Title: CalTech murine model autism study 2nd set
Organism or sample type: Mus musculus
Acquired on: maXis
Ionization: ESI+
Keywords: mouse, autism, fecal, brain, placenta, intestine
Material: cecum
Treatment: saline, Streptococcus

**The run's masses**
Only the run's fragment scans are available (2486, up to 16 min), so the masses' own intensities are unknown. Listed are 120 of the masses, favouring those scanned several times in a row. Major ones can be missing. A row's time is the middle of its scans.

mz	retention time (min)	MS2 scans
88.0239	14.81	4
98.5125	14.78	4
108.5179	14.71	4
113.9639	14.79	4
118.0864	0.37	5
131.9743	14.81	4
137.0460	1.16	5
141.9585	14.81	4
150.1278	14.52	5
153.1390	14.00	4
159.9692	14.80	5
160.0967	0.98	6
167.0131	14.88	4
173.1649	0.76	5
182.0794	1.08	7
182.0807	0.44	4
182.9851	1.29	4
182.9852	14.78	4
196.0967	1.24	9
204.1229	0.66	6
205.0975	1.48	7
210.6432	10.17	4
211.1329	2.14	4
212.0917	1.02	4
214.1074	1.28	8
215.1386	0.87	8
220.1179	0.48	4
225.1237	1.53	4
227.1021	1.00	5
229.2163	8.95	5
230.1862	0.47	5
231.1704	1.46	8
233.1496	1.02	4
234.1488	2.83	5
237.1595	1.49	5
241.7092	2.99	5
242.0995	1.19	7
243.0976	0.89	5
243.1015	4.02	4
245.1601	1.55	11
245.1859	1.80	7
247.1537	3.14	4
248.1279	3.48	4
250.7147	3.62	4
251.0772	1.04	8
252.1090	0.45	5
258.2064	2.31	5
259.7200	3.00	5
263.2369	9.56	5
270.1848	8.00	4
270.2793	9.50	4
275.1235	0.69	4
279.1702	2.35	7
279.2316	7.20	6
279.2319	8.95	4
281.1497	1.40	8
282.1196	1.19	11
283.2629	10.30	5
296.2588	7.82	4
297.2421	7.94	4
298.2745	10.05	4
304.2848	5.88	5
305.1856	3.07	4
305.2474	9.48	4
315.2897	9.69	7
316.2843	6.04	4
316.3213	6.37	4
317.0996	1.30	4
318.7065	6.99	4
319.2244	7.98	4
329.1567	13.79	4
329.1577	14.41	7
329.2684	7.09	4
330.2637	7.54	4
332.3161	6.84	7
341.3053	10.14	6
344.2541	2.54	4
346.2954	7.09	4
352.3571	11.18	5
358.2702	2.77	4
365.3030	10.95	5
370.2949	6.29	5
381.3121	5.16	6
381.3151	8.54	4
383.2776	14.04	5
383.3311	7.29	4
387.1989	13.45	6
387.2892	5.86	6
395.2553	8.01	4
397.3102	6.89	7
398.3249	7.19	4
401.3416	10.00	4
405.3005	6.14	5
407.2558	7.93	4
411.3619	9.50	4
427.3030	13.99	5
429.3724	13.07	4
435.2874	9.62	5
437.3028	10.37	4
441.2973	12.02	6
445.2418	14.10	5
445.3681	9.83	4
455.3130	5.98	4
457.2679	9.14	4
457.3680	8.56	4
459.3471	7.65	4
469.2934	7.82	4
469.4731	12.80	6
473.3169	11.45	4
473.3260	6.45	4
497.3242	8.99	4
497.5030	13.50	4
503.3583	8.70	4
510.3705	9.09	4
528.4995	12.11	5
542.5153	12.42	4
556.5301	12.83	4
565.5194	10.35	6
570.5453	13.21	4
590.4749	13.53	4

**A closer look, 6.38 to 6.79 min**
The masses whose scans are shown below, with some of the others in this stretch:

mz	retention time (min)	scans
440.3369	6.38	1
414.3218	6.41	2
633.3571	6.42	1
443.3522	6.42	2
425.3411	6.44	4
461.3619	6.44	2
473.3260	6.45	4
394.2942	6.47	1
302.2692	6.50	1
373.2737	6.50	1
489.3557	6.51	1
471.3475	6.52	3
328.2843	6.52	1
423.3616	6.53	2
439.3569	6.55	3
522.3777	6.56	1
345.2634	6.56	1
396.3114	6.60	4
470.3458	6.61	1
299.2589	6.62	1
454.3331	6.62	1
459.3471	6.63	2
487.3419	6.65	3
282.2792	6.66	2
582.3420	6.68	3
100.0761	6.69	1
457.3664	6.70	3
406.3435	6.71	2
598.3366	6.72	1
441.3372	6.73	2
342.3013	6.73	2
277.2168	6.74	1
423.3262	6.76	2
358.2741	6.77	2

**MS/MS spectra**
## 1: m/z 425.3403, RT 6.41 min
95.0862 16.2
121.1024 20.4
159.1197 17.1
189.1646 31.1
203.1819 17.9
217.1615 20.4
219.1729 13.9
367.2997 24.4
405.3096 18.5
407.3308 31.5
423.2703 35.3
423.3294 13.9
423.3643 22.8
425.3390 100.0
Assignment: Losses from the precursor: H2O to 407.3308. Best ion formula, uncertain: C29H45O2+.

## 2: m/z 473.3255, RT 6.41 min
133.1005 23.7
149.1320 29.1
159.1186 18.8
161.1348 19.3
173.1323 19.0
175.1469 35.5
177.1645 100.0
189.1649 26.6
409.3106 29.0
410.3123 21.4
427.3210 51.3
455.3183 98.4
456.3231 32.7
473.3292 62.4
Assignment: Composition C29H45O5+; not identified further.

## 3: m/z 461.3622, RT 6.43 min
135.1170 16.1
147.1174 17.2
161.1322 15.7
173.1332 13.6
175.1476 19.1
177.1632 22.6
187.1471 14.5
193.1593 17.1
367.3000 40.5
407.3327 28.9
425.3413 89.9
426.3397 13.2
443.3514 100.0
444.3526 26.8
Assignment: Composition C29H49O4+; not identified further.

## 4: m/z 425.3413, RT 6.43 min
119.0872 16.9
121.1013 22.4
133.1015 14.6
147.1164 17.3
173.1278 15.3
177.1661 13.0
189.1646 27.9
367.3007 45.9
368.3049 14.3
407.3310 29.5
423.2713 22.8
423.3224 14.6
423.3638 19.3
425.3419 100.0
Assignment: Losses from the precursor: H2O to 407.3310. Best ion formula, uncertain: C29H45O2+.

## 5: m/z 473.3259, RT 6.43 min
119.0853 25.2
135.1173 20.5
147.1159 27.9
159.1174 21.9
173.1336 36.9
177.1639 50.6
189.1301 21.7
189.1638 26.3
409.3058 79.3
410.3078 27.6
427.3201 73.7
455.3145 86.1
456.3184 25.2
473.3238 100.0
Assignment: Losses from the precursor: H2O to 455.3145, CH2O2 to 427.3201. Likely formula C29H44O5 ([M+H]+, ion C29H45O5+).

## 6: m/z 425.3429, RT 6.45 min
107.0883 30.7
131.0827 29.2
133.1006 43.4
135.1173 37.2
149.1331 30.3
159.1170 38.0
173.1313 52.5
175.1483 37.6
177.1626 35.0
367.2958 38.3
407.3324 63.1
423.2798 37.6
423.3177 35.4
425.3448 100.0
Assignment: Losses from the precursor: H2O to 407.3324. Composition C29H45O2+; not identified further.

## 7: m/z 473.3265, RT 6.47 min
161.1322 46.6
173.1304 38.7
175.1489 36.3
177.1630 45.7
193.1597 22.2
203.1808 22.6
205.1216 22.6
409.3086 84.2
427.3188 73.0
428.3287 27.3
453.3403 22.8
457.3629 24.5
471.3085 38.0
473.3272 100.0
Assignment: Losses from the precursor: CH2O2 to 427.3188, CH2O2 + H2O to 409.3086. Likely formula C29H44O5 ([M+H]+, ion C29H45O5+).

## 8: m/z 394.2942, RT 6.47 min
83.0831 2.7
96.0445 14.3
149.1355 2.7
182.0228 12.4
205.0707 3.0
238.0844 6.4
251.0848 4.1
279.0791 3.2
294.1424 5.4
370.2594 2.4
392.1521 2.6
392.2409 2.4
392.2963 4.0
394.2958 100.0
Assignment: No formula scored well. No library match.

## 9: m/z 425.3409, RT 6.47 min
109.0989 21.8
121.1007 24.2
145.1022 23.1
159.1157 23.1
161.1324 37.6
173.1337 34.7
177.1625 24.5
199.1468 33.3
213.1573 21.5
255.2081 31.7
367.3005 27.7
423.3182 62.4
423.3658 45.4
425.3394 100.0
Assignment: Best ion formula, uncertain: C29H45O2+.

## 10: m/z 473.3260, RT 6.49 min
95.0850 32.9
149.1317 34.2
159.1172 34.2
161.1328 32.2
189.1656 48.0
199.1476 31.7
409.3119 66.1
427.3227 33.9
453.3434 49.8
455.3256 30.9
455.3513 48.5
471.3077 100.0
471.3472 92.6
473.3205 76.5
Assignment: Losses from the precursor: CH2O2 to 427.3227, CH2O2 + H2O to 409.3119. Small ions: 161.1328 C12H17+, 159.1172 C12H15+. No formula scored well. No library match.

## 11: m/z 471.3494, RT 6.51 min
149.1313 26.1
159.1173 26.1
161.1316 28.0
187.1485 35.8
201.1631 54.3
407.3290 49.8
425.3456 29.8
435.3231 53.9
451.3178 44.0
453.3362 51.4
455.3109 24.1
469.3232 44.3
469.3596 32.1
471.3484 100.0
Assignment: Losses from the precursor: CH2O2 to 425.3456. [M+H]+ of C30H46O4; best candidate, uncertain: C=C(C)C1CCC2(C(=O)O)CCC3(C)C(CCC4C5(C)CCC(=O)C(C)(C)C5C(O)CC43C)C12. Likely class: Prenol lipids.
Candidates for C30H46O4 [M+H]+, with the chance of each: 0.50 C=C(C)C1CCC2(C(=O)O)CCC3(C)C(CCC4C5(C)CCC(=O)C(C)(C)C5C(O)CC43C)C12; 0.08 Gypsogenin, CC1(C)CCC2(C(=O)O)CCC3(C)C(=CCC4C5(C)CCC(O)C(C)(C=O)C5CCC43C)C2C1; 0.05 C=C(C)C1CCC2(C(=O)O)CCC3(C)C(CCC4C5(C)CCC(=O)C(C)(CO)C5CCC43C)C12; 0.37 none of these

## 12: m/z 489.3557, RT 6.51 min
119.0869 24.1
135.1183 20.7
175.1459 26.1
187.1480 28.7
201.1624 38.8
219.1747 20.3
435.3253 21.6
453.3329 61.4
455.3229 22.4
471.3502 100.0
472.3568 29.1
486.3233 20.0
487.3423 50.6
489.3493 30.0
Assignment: Losses from the precursor: 2 H2O to 453.3329, 3 H2O to 435.3253. Best ion formula, uncertain: C30H49O5+.

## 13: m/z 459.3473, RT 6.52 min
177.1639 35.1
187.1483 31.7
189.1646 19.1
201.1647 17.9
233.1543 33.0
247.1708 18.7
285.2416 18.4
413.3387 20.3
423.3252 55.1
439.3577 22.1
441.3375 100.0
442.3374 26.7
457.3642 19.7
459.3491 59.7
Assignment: Composition C29H47O4+; not identified further. Likely class: Prenol lipids.

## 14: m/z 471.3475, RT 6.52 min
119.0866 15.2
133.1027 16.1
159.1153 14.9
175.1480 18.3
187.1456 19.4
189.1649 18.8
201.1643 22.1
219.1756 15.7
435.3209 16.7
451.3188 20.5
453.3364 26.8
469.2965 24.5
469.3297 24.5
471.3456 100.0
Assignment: Losses from the precursor: H2O to 453.3364. Likely formula C30H46O4 ([M+H]+, ion C30H47O4+).
Candidates for C30H46O4 [M+H]+, with the chance of each: 0.27 C=C(C)C1CCC2(C(=O)O)CCC3(C)C(CCC4C5(C)CCC(=O)C(C)(C)C5C(O)CC43C)C12; 0.08 Gypsogenin, CC1(C)CCC2(C(=O)O)CCC3(C)C(=CCC4C5(C)CCC(O)C(C)(C=O)C5CCC43C)C2C1; 0.03 Zizyberanalic acid, C=C(C)C1CCC2(C(=O)O)CCC3(C)C(CCC4C5(C)C(C=O)C(O)C(C)(C)C5CCC43C)C12; 0.62 none of these

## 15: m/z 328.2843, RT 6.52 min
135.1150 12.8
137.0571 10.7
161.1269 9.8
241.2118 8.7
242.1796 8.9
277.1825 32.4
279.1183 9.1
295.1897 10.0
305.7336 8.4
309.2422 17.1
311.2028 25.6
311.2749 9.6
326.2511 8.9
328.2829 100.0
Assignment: Best ion formula, uncertain: C19H38NO3+. Much of the strong signal is not assigned to this ion.

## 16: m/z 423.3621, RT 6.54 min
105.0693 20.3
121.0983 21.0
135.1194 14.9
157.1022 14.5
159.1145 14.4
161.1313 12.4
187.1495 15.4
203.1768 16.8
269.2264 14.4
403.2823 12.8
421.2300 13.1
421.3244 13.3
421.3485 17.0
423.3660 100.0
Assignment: Best ion formula, uncertain: C30H47O+.

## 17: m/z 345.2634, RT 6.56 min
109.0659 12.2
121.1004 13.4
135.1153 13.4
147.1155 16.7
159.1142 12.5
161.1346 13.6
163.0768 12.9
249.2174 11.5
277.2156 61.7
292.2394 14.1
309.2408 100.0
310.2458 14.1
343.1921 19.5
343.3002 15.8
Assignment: Losses from the precursor: 2 H2O to 309.2408. Best ion formula, uncertain: C19H37O5+.

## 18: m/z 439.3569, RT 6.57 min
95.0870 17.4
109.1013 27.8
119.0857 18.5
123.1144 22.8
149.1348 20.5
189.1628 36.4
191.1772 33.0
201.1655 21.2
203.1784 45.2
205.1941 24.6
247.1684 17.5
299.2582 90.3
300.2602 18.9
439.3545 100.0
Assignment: Composition C30H47O2+; not identified further.
Candidates, with the chance of each: 0.10 Oleanolic acid, CC1(C)CCC2(C(=O)O)CCC3(C)C(=CCC4C5(C)CCC(O)C(C)(C)C5CCC43C)C2C1 as [M+H-H2O]+; 0.07 CC1(C)CCC2(C(=O)O)CCC3(C)C(=CCC4C5(C)CC=CC(C)(C)C5CCC43C)C2C1 as [M+H]+; 0.06 Ursolic acid, CC1CCC2(C(=O)O)CCC3(C)C(=CCC4C5(C)CCC(O)C(C)(C)C5CCC43C)C2C1C as [M+H-H2O]+; 0.04 Ursolic acid (Malol), CC1CC(C(=O)O)C2CCC3(C)C(=CCC4C5(C)CCC(O)C(C)(C)C5CCC43C)C2C1C as [M+H-H2O]+; 0.03 Dulcioic acid, CC1C(C(=O)O)CCC2(C)CCC3(C)C(=CCC4C5(C)CCC(O)C(C)(C)C5CCC43C)C12 as [M+H-H2O]+; 0.70 none of these

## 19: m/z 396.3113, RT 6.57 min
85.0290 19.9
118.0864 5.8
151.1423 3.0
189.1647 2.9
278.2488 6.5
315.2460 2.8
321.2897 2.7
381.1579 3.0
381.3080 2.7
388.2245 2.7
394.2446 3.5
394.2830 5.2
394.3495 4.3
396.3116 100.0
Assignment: Best ion formula, uncertain: C23H42NO4+.

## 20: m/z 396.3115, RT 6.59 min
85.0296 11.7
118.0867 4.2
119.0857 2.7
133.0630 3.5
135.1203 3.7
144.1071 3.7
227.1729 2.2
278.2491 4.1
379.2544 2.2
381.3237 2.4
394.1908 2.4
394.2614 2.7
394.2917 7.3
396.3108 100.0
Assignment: Best ion formula, uncertain: C23H42NO4+.

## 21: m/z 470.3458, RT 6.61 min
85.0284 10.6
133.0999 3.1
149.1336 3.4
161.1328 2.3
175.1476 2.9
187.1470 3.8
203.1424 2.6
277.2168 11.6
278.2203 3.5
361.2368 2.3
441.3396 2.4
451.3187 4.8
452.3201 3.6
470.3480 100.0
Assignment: acylcarnitine; CAR 19:2;O2; C26H47NO6; [M+H]+.

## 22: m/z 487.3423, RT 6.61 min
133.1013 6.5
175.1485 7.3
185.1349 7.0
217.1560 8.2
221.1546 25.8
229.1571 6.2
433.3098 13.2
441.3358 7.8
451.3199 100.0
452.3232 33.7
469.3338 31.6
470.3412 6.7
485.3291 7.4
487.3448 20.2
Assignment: Composition C30H47O5+; not identified further.

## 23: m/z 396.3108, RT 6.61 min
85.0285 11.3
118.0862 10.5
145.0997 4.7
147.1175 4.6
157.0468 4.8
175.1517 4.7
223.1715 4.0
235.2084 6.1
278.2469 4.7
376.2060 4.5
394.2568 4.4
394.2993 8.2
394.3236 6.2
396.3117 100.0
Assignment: Best ion formula, uncertain: C23H42NO4+.

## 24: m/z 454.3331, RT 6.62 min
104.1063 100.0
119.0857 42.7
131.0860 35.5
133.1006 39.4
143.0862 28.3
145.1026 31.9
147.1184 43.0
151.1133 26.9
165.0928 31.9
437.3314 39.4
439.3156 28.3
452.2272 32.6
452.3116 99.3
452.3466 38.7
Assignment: Small ions: 145.1026 C11H13+, 143.0862 C11H11+, 131.0860 C10H11+, 119.0857 C9H11+, 104.1063 C5H14NO+. Ranked ion formulas (unconfirmed): C22H49NO6P+ 0.10. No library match.

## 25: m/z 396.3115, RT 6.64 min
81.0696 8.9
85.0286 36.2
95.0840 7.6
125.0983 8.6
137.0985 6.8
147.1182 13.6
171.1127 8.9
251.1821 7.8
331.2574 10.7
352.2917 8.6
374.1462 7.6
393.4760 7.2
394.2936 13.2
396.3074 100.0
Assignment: Small ions: 147.1182 C11H15+, 85.0286 C4H5O2+, 81.0696 C6H9+. Ranked ion formulas (unconfirmed): C23H42NO4+ 0.28. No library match.

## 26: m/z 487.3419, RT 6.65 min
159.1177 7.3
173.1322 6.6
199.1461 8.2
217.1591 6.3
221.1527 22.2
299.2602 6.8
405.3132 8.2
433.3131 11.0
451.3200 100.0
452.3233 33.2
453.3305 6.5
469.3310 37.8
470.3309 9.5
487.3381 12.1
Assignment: Composition C30H47O5+; not identified further.

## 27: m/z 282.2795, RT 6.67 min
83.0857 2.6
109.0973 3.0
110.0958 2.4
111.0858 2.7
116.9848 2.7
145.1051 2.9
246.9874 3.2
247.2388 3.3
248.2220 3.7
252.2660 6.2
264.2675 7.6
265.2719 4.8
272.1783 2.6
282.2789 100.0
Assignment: Composition C18H36NO+; not identified further.

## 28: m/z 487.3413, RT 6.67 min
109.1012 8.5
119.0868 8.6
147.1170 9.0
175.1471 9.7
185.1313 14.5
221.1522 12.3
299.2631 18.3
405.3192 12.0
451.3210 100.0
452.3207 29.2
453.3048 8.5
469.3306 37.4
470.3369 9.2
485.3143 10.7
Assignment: Composition C30H47O5+; not identified further.

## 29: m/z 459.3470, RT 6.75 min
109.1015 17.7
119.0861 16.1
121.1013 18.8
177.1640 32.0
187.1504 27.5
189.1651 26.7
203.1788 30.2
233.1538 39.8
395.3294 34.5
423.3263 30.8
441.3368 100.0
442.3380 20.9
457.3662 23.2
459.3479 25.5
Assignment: Likely formula C29H46O4 ([M+H]+, ion C29H47O4+). Likely class: Prenol lipids.

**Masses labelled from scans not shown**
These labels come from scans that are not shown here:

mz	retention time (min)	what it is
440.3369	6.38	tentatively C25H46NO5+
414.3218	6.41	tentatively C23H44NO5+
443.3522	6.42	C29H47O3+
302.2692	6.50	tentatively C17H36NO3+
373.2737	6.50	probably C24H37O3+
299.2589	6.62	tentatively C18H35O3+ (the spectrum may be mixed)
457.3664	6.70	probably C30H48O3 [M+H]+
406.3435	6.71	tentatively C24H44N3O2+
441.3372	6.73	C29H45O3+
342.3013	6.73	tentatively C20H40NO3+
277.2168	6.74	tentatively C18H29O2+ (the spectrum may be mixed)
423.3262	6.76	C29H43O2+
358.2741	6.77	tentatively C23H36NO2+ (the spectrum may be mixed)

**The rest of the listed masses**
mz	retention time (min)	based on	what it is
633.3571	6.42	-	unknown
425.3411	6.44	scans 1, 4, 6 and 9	tentatively C29H45O2+
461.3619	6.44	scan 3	C29H49O4+
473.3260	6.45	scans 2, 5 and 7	probably C29H44O5 [M+H]+
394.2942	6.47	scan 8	unknown
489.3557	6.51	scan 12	tentatively C30H49O5+
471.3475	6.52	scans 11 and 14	tentatively C=C(C)C1CCC2(C(=O)O)CCC3(C)C(CCC4C5(C)CCC(=O)C(C)(C)C5C(O)CC43C)C12, C30H46O4 [M+H]+
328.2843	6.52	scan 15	tentatively C19H38NO3+ (the spectrum may be mixed)
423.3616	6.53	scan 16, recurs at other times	tentatively C30H47O+ (perhaps background, or a peak's tail)
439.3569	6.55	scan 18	C30H47O2+
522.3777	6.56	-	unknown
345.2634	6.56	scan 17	tentatively C19H37O5+
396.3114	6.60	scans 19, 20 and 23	tentatively C23H42NO4+
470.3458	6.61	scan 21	CAR 19:2;O2, C26H47NO6 [M+H]+
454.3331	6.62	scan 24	unknown
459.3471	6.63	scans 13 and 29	probably C29H46O4 [M+H]+
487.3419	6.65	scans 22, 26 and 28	C30H47O5+
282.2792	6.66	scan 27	probably C18H36NO+
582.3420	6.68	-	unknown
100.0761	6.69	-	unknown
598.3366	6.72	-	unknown